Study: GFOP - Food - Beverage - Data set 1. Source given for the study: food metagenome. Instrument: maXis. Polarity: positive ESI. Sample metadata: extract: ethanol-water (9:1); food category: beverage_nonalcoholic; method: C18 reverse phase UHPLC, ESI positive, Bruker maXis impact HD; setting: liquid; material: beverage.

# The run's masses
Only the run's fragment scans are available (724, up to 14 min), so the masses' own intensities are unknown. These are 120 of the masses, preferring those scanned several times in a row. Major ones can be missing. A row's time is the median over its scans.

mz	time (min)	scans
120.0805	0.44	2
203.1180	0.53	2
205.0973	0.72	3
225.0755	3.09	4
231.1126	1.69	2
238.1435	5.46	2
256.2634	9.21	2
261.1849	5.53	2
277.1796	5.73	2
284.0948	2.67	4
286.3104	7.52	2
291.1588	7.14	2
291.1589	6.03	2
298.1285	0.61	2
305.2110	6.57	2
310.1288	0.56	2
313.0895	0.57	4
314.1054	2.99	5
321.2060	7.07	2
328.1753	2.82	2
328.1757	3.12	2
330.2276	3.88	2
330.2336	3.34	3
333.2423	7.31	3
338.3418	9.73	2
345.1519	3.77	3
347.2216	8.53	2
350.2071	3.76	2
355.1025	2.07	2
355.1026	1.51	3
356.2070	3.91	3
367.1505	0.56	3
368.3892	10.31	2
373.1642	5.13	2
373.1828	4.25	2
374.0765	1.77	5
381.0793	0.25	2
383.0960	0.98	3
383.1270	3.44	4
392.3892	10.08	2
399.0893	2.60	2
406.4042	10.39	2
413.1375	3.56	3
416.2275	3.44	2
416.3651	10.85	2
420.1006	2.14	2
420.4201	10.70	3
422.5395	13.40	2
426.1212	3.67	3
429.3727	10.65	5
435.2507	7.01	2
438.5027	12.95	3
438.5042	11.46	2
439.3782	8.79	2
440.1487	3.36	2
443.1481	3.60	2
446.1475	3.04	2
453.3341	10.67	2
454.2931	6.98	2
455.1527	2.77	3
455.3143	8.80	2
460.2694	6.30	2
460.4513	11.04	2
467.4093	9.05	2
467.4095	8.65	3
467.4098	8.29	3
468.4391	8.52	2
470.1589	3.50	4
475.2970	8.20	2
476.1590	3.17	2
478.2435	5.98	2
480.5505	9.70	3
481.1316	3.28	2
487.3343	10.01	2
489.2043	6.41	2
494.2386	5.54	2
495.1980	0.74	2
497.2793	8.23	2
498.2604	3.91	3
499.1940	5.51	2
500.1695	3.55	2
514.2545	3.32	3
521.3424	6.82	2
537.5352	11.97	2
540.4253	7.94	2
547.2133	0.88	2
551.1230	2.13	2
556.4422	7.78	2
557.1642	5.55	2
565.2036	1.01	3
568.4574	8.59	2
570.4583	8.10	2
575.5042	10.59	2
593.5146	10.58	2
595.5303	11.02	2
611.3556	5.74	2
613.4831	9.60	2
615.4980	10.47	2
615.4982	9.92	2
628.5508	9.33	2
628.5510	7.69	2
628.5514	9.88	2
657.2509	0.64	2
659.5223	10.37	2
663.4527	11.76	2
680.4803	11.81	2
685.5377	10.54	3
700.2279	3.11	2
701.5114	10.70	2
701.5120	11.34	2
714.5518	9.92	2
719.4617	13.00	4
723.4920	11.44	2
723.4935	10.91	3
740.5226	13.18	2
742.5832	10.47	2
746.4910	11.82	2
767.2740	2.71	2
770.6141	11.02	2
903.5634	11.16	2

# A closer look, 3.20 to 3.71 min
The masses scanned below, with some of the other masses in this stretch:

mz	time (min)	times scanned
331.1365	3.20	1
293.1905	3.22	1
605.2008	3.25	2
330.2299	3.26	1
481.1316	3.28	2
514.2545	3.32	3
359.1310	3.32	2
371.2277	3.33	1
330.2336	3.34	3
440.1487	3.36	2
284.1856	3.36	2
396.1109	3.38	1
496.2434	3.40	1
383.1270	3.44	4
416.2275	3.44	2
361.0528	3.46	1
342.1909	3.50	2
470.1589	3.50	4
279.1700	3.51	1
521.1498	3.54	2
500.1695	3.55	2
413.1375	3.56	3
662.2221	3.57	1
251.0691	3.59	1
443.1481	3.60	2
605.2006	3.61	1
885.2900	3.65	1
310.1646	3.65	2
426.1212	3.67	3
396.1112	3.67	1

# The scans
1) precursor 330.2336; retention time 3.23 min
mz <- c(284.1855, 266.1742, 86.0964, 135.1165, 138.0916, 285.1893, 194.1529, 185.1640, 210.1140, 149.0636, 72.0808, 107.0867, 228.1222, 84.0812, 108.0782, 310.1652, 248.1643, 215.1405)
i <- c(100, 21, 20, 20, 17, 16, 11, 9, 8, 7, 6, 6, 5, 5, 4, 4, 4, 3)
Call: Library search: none. Formula: undetermined. Low-mass fragments fit 86.0964 C5H12N+, 72.0808 C4H10N+. Possible markers: 86.0964 (leucine or isoleucine immonium).

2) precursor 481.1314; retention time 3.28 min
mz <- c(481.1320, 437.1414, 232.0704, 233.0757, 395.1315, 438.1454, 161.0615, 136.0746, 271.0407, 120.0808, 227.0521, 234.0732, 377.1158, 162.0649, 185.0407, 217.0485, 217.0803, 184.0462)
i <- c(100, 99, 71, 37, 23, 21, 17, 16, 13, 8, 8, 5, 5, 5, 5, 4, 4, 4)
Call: Ion C20H26NaO12+, likely [M+Na]+ of C20H26O12; structure open.
Annotated peaks:
- 185.0407 C6H10NaO5+
- 217.0485 C12H9O4+
- 227.0521 C8H12NaO6+
- 232.0704 C11H13NaO4+•
- 271.0407 C9H12NaO8+
- 437.1414 C19H26NaO10+ (loss of CO2)
- 481.1320 precursor
Structure candidates for C20H26O12 [M+Na]+, most likely first:
- COc1cc(C=CCO)cc(OC)c1OC1OC(COC(=O)CC(=O)O)C(O)C(O)C1O (in silico) (0.20)
- other (0.80)

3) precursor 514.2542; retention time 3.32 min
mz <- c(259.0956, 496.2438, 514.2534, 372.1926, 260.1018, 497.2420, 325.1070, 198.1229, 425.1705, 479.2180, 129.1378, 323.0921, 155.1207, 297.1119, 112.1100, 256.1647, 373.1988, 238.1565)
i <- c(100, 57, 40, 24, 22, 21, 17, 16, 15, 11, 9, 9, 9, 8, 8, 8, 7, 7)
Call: Best ion formula, uncertain: C27H36N3O7+.
Annotated peaks:
- 129.1378 C7H17N2+
- 198.1229 C9H16N3O2+
- 256.1647 C12H22N3O3+
- 259.0956 C15H15O4+
- 297.1119 C18H17O4+
- 325.1070 C19H17O5+ (loss of C8H19N3O2)
- 372.1926 C22H28O5+•
- 425.1705 C23H25N2O6+ (loss of C4H11NO)
- 479.2180 C27H31N2O6+ (loss of H2O + NH3)
- 496.2438 C27H34N3O6+ (loss of H2O)
- 514.2534 precursor

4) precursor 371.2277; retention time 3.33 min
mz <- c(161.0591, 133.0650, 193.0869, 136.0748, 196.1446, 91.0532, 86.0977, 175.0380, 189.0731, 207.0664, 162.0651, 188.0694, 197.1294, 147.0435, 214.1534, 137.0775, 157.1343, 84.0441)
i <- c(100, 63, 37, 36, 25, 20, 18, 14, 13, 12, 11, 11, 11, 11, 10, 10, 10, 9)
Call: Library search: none. Formula: undetermined. Low-mass fragments fit 91.0532 C7H7+, 84.0441 C4H6NO+. Possible markers: 91.0532 (benzyl or tropylium).

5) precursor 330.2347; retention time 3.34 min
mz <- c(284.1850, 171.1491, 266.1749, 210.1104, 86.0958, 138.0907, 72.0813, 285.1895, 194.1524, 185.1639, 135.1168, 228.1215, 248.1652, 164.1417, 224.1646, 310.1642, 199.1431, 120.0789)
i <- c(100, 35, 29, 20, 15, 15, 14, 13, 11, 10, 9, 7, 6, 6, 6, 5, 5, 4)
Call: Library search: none. Formula: undetermined. Low-mass fragments fit 86.0958 C5H12N+, 72.0813 C4H10N+.

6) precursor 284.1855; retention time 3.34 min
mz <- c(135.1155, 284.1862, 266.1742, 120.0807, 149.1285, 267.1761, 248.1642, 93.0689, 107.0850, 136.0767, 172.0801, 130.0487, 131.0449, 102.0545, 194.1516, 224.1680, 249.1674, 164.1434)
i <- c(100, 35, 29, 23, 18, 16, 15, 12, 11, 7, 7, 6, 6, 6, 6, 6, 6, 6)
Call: Best ion formula, uncertain: C15H26NO4+.
Annotated peaks:
- 93.0689 C7H9+ (loss of C8H17NO4)
- 102.0545 C4H8NO2+ (loss of C11H18O2)
- 107.0850 C8H11+ (loss of C7H15NO4)
- 120.0807 C8H10N+ (loss of C7H16O4)
- 130.0487 C5H8NO3+ (loss of C10H18O)
- 135.1155 C10H15+ (loss of C5H11NO4)
- 164.1434 C11H18N+ (loss of C4H8O4)
- 248.1642 C15H22NO2+ (loss of 2 H2O)
- 266.1742 C15H24NO3+ (loss of H2O)
- 284.1862 precursor

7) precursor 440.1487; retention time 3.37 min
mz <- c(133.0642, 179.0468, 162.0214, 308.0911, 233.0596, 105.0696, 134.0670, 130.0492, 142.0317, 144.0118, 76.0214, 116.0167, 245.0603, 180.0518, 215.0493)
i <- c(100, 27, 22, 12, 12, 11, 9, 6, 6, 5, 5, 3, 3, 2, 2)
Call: Ion C19H26N3O7S+, likely [M+H]+ of C19H25N3O7S; structure open. Class: Carboxylic acids and derivatives.
Annotated peaks:
- 76.0214 C2H6NS+
- 105.0696 C8H9+
- 130.0492 C5H8NO3+
- 133.0642 C9H9O+
- 142.0317 C6H8NOS+
- 144.0118 C5H6NO2S+
- 162.0214 C5H8NO3S+
- 233.0596 C16H9O2+
Structure candidates for C19H25N3O7S [M+H]+, most likely first:
- O=C(O)CNC(=O)C(CS)NC(=O)CCC(NCC=Cc1ccc(O)cc1)C(=O)O (in silico) (0.18)
- NC(CCC(=O)NC(CSC(CC=O)c1ccccc1)C(=O)NCC(=O)O)C(=O)O (0.13)
- NC(CCC(=O)NC(CSCC=Cc1ccc(O)cc1)C(=O)NCC(=O)O)C(=O)O (0.09)
- other (0.60)

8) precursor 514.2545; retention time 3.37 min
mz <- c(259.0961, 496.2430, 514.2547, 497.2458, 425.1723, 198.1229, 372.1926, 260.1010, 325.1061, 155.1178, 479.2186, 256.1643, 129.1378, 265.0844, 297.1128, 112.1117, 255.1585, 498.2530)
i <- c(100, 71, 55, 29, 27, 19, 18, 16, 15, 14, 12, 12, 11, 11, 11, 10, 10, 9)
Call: Best ion formula, uncertain: C27H36N3O7+.
Annotated peaks:
- 112.1117 C7H14N+
- 129.1378 C7H17N2+
- 155.1178 C8H15N2O+
- 198.1229 C9H16N3O2+
- 255.1585 C14H23O4+
- 256.1643 C12H22N3O3+
- 259.0961 C15H15O4+
- 265.0844 C17H13O3+
- 325.1061 C19H17O5+ (loss of C8H19N3O2)
- 372.1926 C22H28O5+•
- 479.2186 C27H31N2O6+ (loss of H2O + NH3)
- 496.2430 C27H34N3O6+ (loss of H2O)
- 514.2547 precursor

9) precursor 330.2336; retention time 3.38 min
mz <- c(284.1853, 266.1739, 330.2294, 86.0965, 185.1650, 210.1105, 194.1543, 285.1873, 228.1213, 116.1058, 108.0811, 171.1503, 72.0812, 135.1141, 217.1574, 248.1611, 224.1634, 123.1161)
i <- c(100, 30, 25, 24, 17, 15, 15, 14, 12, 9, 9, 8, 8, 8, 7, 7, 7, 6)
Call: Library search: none. Formula: undetermined. Low-mass fragments fit 123.1161 C9H15+, 108.0811 C7H10N+, 86.0965 C5H12N+, 72.0812 C4H10N+. Possible markers: 86.0965 (leucine or isoleucine immonium).

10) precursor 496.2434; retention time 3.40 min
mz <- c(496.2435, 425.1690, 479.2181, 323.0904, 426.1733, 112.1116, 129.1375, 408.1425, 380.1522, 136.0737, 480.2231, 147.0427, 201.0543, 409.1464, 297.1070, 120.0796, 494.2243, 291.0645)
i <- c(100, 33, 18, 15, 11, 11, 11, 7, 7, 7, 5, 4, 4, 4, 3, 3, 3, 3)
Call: Ion C27H34N3O6+, likely [M+H]+ of C27H33N3O6; structure open.
Annotated peaks:
- 112.1116 C7H14N+
- 120.0796 C8H10N+
- 129.1375 C7H17N2+
- 147.0427 C9H7O2+
- 201.0543 C12H9O3+
- 291.0645 C18H11O4+
- 297.1070 C13H17N2O6+ (loss of C14H17N)
- 323.0904 C19H15O5+ (loss of C8H19N3O)
- 380.1522 C25H20N2O2+•
- 408.1425 C23H22NO6+ (loss of C4H12N2)
- 425.1690 C23H25N2O6+ (loss of C4H9N)
- 479.2181 C27H31N2O6+ (loss of NH3)
- 496.2435 precursor
Structure candidates for C27H33N3O6 [M+H]+, most likely first:
- COc1ccc2cc1Oc1cc(cc(OC)c1O)C=CC(=O)NCCCCNCCCNC(=O)C=C2 (0.11)
- COc1cc2cc(OC)c1C=CC(=O)NCCCCNCCCNC(=O)C=Cc1ccc(O)c(c1)O2 (0.09)
- COc1c2ccc(c1OC)Oc1cc(ccc1O)C=CC(=O)NCCCNCCCCNC(=O)C=C2 (0.08)
- other (0.72)

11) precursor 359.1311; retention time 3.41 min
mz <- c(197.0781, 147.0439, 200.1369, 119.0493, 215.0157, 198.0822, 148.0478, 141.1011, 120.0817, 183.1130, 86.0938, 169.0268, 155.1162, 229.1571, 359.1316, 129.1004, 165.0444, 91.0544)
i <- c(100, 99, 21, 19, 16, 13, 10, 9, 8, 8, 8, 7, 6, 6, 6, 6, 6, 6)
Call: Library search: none. Formula: undetermined. Neutral losses: C6H10O5 to 197.0781. Low-mass fragments fit 91.0544 C7H7+.

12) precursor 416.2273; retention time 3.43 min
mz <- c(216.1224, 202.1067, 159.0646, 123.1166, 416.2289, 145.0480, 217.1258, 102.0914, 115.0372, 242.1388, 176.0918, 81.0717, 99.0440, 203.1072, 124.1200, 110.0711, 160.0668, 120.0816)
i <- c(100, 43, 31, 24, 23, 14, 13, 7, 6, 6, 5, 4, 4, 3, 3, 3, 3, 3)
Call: Ion C20H34NO8+, likely [M+H]+ of C20H33NO8; structure open.
Annotated peaks:
- 102.0914 C5H12NO+
- 123.1166 C9H15+
- 159.0646 C7H11O4+
- 176.0918 C7H14NO4+
- 202.1067 C9H16NO4+
- 216.1224 C10H18NO4+
- 242.1388 C12H20NO4+ (loss of C8H14O4)
- 416.2289 precursor
Structure candidates for C20H33NO8 [M+H]+, most likely first:
- COC(=O)CCC(=O)OCCN1C(C)(C)CC(OC(=O)CCC(=O)O)CC1(C)C (in silico) (0.17)
- other (0.83)

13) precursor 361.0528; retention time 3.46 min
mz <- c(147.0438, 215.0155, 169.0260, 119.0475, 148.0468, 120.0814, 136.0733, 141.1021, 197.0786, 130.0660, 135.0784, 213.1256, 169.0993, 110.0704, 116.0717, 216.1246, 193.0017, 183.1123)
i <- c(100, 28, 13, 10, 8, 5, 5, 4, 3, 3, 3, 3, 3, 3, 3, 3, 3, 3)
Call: Ion C15H14NaO9+, likely [M+Na]+ of C15H14O9; structure open.
Annotated peaks:
- 147.0438 C9H7O2+
- 169.0260 C9H6NaO2+ (loss of C6H8O7)
- 215.0155 C6H8NaO7+ (loss of C9H6O2)
Structure candidates for C15H14O9 [M+Na]+, most likely first:
- 2-O-acetyl-trans-coutaric acid, CC(=O)OC(C(=O)O)C(OC(=O)C=Cc1ccc(O)cc1)C(=O)O (0.10)
- O=C(O)CC(C(=O)O)C(OC(=O)C=Cc1ccc(O)cc1)C(=O)O (0.07)
- O=C(O)CC(CC(=O)O)(OC(=O)C=Cc1ccc(O)cc1)C(=O)O (in silico) (0.04)
- other (0.79)

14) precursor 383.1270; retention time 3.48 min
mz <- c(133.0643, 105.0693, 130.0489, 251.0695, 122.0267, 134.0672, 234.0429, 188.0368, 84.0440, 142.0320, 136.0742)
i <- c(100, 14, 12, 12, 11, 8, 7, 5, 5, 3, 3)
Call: Ion C17H23N2O6S+, likely [M+H]+ of C17H22N2O6S; structure open. Class: Carboxylic acids and derivatives.
Annotated peaks:
- 84.0440 C4H6NO+
- 105.0693 C8H9+
- 122.0267 C3H8NO2S+
- 130.0489 C5H8NO3+
- 133.0643 C9H9O+
- 188.0368 C7H10NO3S+ (loss of C10H13NO3)
- 234.0429 C8H12NO5S+ (loss of C9H11NO)
Structure candidates for C17H22N2O6S [M+H]+, most likely first:
- O=C(CCC(NCC=Cc1ccc(O)cc1)C(=O)O)NC(CS)C(=O)O (in silico) (0.19)
- NC(CCC(=O)NC(CSCC=Cc1ccc(O)cc1)C(=O)O)C(=O)O (0.14)
- other (0.67)

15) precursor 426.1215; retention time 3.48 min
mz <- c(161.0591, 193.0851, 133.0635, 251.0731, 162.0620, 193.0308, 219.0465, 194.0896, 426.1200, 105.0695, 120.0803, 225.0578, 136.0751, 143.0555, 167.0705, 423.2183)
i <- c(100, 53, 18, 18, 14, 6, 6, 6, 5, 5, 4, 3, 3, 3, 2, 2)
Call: Best ion formula, uncertain: C19H24NO8S+. This ion alone may not settle the call.
Annotated peaks:
- 105.0695 C8H9+
- 120.0803 C8H10N+
- 133.0635 C9H9O+
- 161.0591 C10H9O2+
- 193.0308 C10H9O2S+
- 193.0851 C11H13O3+
- 219.0465 C12H11O2S+
- 251.0731 C13H15O3S+ (loss of C6H9NO5)
- 426.1200 precursor

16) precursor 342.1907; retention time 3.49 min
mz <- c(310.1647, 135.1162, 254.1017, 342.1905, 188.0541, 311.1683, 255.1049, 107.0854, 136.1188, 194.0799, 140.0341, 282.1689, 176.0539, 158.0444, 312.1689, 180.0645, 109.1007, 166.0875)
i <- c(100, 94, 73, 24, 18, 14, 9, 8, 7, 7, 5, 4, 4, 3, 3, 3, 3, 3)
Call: Best ion formula, uncertain: C17H28NO6+.
Annotated peaks:
- 107.0854 C8H11+
- 135.1162 C10H15+
- 140.0341 C6H6NO3+
- 188.0541 C7H10NO5+ (loss of C10H18O)
- 194.0799 C10H12NO3+ (loss of C7H16O3)
- 254.1017 C12H16NO5+ (loss of C5H12O)
- 282.1689 C15H24NO4+ (loss of C2H4O2)
- 310.1647 C16H24NO5+ (loss of CH4O)
- 342.1905 precursor

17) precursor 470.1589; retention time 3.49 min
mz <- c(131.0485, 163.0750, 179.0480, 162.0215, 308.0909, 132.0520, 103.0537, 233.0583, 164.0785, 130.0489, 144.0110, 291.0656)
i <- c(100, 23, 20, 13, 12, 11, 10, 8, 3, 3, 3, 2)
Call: Ion C20H28N3O8S+, likely [M+H]+ of C20H27N3O8S; structure open.
Annotated peaks:
- 103.0537 C8H7+
- 131.0485 C9H7O+
- 162.0215 C5H8NO3S+
- 163.0750 C10H11O2+
Structure candidates for C20H27N3O8S [M+H]+, most likely first:
- COc1cc(C=CCSCC(NC(=O)CCC(N)C(=O)O)C(=O)NCC(=O)O)ccc1O (0.23)
- COc1cc(C=CCNC(CCC(=O)NC(CS)C(=O)NCC(=O)O)C(=O)O)ccc1O (in silico) (0.05)
- other (0.72)

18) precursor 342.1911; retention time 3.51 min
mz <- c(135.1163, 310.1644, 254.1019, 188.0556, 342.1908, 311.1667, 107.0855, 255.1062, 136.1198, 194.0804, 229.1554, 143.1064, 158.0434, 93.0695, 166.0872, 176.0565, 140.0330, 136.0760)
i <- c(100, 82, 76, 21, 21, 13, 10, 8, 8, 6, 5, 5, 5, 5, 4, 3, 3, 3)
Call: Best ion formula, uncertain: C17H28NO6+.
Annotated peaks:
- 93.0695 C7H9+
- 107.0855 C8H11+
- 135.1163 C10H15+
- 143.1064 C8H15O2+ (loss of C9H13NO4)
- 158.0434 C6H8NO4+ (loss of C11H20O2)
- 188.0556 C7H10NO5+ (loss of C10H18O)
- 194.0804 C10H12NO3+ (loss of C7H16O3)
- 254.1019 C12H16NO5+ (loss of C5H12O)
- 310.1644 C16H24NO5+ (loss of CH4O)
- 342.1908 precursor

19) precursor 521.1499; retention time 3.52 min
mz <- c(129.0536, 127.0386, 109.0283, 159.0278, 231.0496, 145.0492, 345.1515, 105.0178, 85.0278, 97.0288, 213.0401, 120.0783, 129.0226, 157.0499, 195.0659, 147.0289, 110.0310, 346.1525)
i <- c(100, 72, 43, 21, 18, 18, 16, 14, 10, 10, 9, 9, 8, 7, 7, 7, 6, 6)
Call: Ion C21H29O15+, likely [M+H]+ of C21H28O15; structure open.
Annotated peaks:
- 85.0278 C4H5O2+
- 97.0288 C5H5O2+
- 105.0178 C3H5O4+
- 109.0283 C6H5O2+
- 127.0386 C6H7O3+
- 129.0536 C6H9O3+
- 145.0492 C6H9O4+
- 147.0289 C5H7O5+
- 157.0499 C7H9O4+
- 159.0278 C6H7O5+
- 231.0496 C9H11O7+
- 345.1515 C16H25O8+ (loss of C5H4O7)

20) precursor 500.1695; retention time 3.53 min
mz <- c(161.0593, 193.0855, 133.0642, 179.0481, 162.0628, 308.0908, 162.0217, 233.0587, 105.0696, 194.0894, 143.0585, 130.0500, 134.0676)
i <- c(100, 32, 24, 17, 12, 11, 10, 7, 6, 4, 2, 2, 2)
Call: Ion C21H30N3O9S+, likely [M+H]+ of C21H29N3O9S; structure open.
Annotated peaks:
- 105.0696 C8H9+
- 133.0642 C9H9O+
- 161.0593 C10H9O2+
- 162.0217 C5H8NO3S+
- 193.0855 C11H13O3+
Structure candidates for C21H29N3O9S [M+H]+, most likely first:
- S-sinapylglutathione, COc1cc(C=CCSCC(NC(=O)CCC(N)C(=O)O)C(=O)NCC(=O)O)cc(OC)c1O (0.43)
- sinapyl-glutathione, COc1cc(C=CCNC(CCC(=O)NC(CS)C(=O)NCC(=O)O)C(=O)O)cc(OC)c1O (0.06)
- other (0.51)

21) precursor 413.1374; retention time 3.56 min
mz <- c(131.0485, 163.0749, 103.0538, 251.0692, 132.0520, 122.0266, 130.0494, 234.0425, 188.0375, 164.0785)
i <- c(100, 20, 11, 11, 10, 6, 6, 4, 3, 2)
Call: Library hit: COc1cc(C=CCNC(CCC(=O)NC(CS)C(=O)O)C(=O)O)ccc1O; C18H24N2O7S; [M+H]+. Regioisomers cannot be ruled out by MS2.
Annotated peaks:
- 103.0538 C8H7+
- 122.0266 C3H8NO2S+
- 130.0494 C5H8NO3+
- 131.0485 C9H7O+
- 163.0749 C10H11O2+ (piece *CC=Cc1ccc(O)c(OC)c1)
- 188.0375 C7H10NO3S+
- 234.0425 C8H12NO5S+ (piece *C(CCC(=O)NC(CS)C(=O)O)C(=O)O)

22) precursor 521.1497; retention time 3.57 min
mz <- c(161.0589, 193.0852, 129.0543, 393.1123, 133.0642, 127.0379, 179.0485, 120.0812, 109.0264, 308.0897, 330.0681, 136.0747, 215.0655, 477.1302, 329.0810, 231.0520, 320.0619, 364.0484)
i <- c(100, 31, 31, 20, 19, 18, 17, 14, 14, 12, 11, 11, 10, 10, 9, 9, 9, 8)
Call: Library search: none. Formula: undetermined. Low-mass fragments fit 129.0543 C6H9O3+, 120.0812 C8H10N+.

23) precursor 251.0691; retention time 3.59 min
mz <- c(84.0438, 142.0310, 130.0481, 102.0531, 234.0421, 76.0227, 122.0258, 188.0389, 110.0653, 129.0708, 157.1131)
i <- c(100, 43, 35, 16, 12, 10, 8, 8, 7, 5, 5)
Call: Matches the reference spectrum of gamma-Glutamylcysteine. Formula C8H14N2O5S, ion [M+H]+, structure NC(CCC(=O)NC(CS)C(=O)O)C(=O)O. Compound class: Organic acids and derivatives / Carboxylic acids and derivatives.
Annotated peaks:
- 84.0438 C4H6NO+ (loss of C4H9NO4S)
- 122.0258 C3H8NO2S+ (loss of C5H7NO3)
- 142.0310 C6H8NOS+ (loss of C2H7NO4)
- 234.0421 C8H12NO5S+ (loss of NH3)

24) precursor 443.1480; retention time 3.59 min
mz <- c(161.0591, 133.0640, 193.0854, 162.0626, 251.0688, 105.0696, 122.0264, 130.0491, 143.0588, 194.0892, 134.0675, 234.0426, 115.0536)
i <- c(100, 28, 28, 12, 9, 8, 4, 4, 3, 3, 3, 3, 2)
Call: Ion C19H27N2O8S+, likely [M+H]+ of C19H26N2O8S; structure open. Class: Carboxylic acids and derivatives.
Annotated peaks:
- 105.0696 C8H9+
- 122.0264 C3H8NO2S+
- 133.0640 C9H9O+
- 161.0591 C10H9O2+
- 193.0854 C11H13O3+
Structure candidates for C19H26N2O8S [M+H]+, most likely first:
- N-gamma-glutamyl-S-sinapyl-cysteine, COc1cc(C=CCSCC(NC(=O)CCC(N)C(=O)O)C(=O)O)cc(OC)c1O (0.27)
- other (0.73)

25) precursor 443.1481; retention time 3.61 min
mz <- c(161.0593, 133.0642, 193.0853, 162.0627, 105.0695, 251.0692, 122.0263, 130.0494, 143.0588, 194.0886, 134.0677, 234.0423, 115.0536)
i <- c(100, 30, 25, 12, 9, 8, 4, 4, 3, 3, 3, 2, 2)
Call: Ion C19H27N2O8S+, likely [M+H]+ of C19H26N2O8S; structure open.
Annotated peaks:
- 105.0695 C8H9+
- 122.0263 C3H8NO2S+
- 130.0494 C5H8NO3+
- 133.0642 C9H9O+
- 161.0593 C10H9O2+
- 193.0853 C11H13O3+
Structure candidates for C19H26N2O8S [M+H]+, most likely first:
- N-gamma-glutamyl-S-sinapyl-cysteine, COc1cc(C=CCSCC(NC(=O)CCC(N)C(=O)O)C(=O)O)cc(OC)c1O (0.27)
- other (0.73)

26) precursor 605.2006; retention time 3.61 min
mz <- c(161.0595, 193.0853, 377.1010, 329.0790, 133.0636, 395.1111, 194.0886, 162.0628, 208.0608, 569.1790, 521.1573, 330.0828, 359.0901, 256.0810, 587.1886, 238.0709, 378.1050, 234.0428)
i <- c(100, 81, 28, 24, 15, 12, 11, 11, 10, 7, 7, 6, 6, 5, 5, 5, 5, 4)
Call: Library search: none. Formula: undetermined.

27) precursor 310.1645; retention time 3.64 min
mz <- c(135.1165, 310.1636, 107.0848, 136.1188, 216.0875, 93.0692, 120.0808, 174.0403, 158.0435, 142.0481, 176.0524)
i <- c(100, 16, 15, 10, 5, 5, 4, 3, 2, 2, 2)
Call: Best ion formula, uncertain: C16H24NO5+.
Annotated peaks:
- 93.0692 C7H9+
- 107.0848 C8H11+
- 120.0808 C8H10N+ (loss of C8H14O5)
- 135.1165 C10H15+ (loss of C6H9NO5)
- 310.1636 precursor

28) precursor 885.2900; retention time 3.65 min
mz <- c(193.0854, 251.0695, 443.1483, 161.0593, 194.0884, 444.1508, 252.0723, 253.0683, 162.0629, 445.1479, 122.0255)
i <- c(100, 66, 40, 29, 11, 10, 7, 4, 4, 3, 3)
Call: Appears at about the same time as scan 24, and together they fit one molecule, C19H26N2O8S, as [M+H]+ there and [2M+H]+ here. That would make the ion C38H53N4O16S2+.
Annotated peaks:
- 161.0593 C10H9O2+
- 193.0854 C11H13O3+

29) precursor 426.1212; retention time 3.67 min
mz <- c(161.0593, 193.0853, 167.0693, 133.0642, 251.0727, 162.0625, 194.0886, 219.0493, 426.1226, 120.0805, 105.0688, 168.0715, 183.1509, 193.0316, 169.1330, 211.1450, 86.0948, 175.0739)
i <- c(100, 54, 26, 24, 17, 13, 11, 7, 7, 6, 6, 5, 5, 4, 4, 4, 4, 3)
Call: Best ion formula, uncertain: C19H24NO8S+. This ion alone may not settle the call.
Annotated peaks:
- 105.0688 C8H9+
- 120.0805 C8H10N+
- 133.0642 C9H9O+
- 161.0593 C10H9O2+
- 167.0693 C9H11O3+
- 193.0316 C10H9O2S+
- 193.0853 C11H13O3+
- 219.0493 C8H11O7+
- 251.0727 C13H15O3S+ (loss of C6H9NO5)
- 426.1226 precursor

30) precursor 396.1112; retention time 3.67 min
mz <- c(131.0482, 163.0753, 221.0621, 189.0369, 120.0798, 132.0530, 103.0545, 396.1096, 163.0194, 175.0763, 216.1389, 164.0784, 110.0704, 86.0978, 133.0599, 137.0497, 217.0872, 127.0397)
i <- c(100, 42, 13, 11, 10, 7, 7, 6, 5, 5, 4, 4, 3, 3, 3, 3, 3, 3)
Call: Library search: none. Formula: undetermined. Low-mass fragments fit 120.0798 C8H10N+, 103.0545 C8H7+.

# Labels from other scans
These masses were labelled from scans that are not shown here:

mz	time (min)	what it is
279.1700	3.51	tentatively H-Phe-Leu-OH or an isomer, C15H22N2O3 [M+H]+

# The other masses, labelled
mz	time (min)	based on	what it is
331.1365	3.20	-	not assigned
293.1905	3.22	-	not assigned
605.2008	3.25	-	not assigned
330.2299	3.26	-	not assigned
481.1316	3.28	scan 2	probably C20H26O12 [M+Na]+
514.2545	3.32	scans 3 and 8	tentatively C27H36N3O7+
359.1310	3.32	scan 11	not assigned
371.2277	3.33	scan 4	not assigned
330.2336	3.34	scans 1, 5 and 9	not assigned
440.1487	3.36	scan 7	probably C19H25N3O7S [M+H]+
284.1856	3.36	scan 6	tentatively C15H26NO4+
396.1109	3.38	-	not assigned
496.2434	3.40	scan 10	probably C27H33N3O6 [M+H]+
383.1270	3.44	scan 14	probably C17H22N2O6S [M+H]+
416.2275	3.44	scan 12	probably C20H33NO8 [M+H]+
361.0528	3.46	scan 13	probably C15H14O9 [M+Na]+
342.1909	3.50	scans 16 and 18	tentatively C17H28NO6+
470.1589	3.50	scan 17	probably C20H27N3O8S [M+H]+
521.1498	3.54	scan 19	probably C21H28O15 [M+H]+
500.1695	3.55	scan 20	probably C21H29N3O9S [M+H]+
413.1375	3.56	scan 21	putatively COc1cc(C=CCNC(CCC(=O)NC(CS)C(=O)O)C(=O)O)ccc1O, C18H24N2O7S [M+H]+
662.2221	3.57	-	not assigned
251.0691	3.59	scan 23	putatively gamma-Glutamylcysteine, C8H14N2O5S [M+H]+
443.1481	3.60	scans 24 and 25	probably C19H26N2O8S [M+H]+
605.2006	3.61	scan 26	not assigned
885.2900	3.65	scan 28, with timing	probably [2M+H]+ of the molecule that gives 443.1481 (C19H26N2O8S)
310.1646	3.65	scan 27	tentatively C16H24NO5+
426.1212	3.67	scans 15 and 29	tentatively C19H24NO8S+
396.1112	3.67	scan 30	not assigned

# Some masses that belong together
- At 3.60 min, 2 masses probably come from one molecule, C19H26N2O8S: 443.1481 [M+H]+ and 885.2900 [2M+H]+.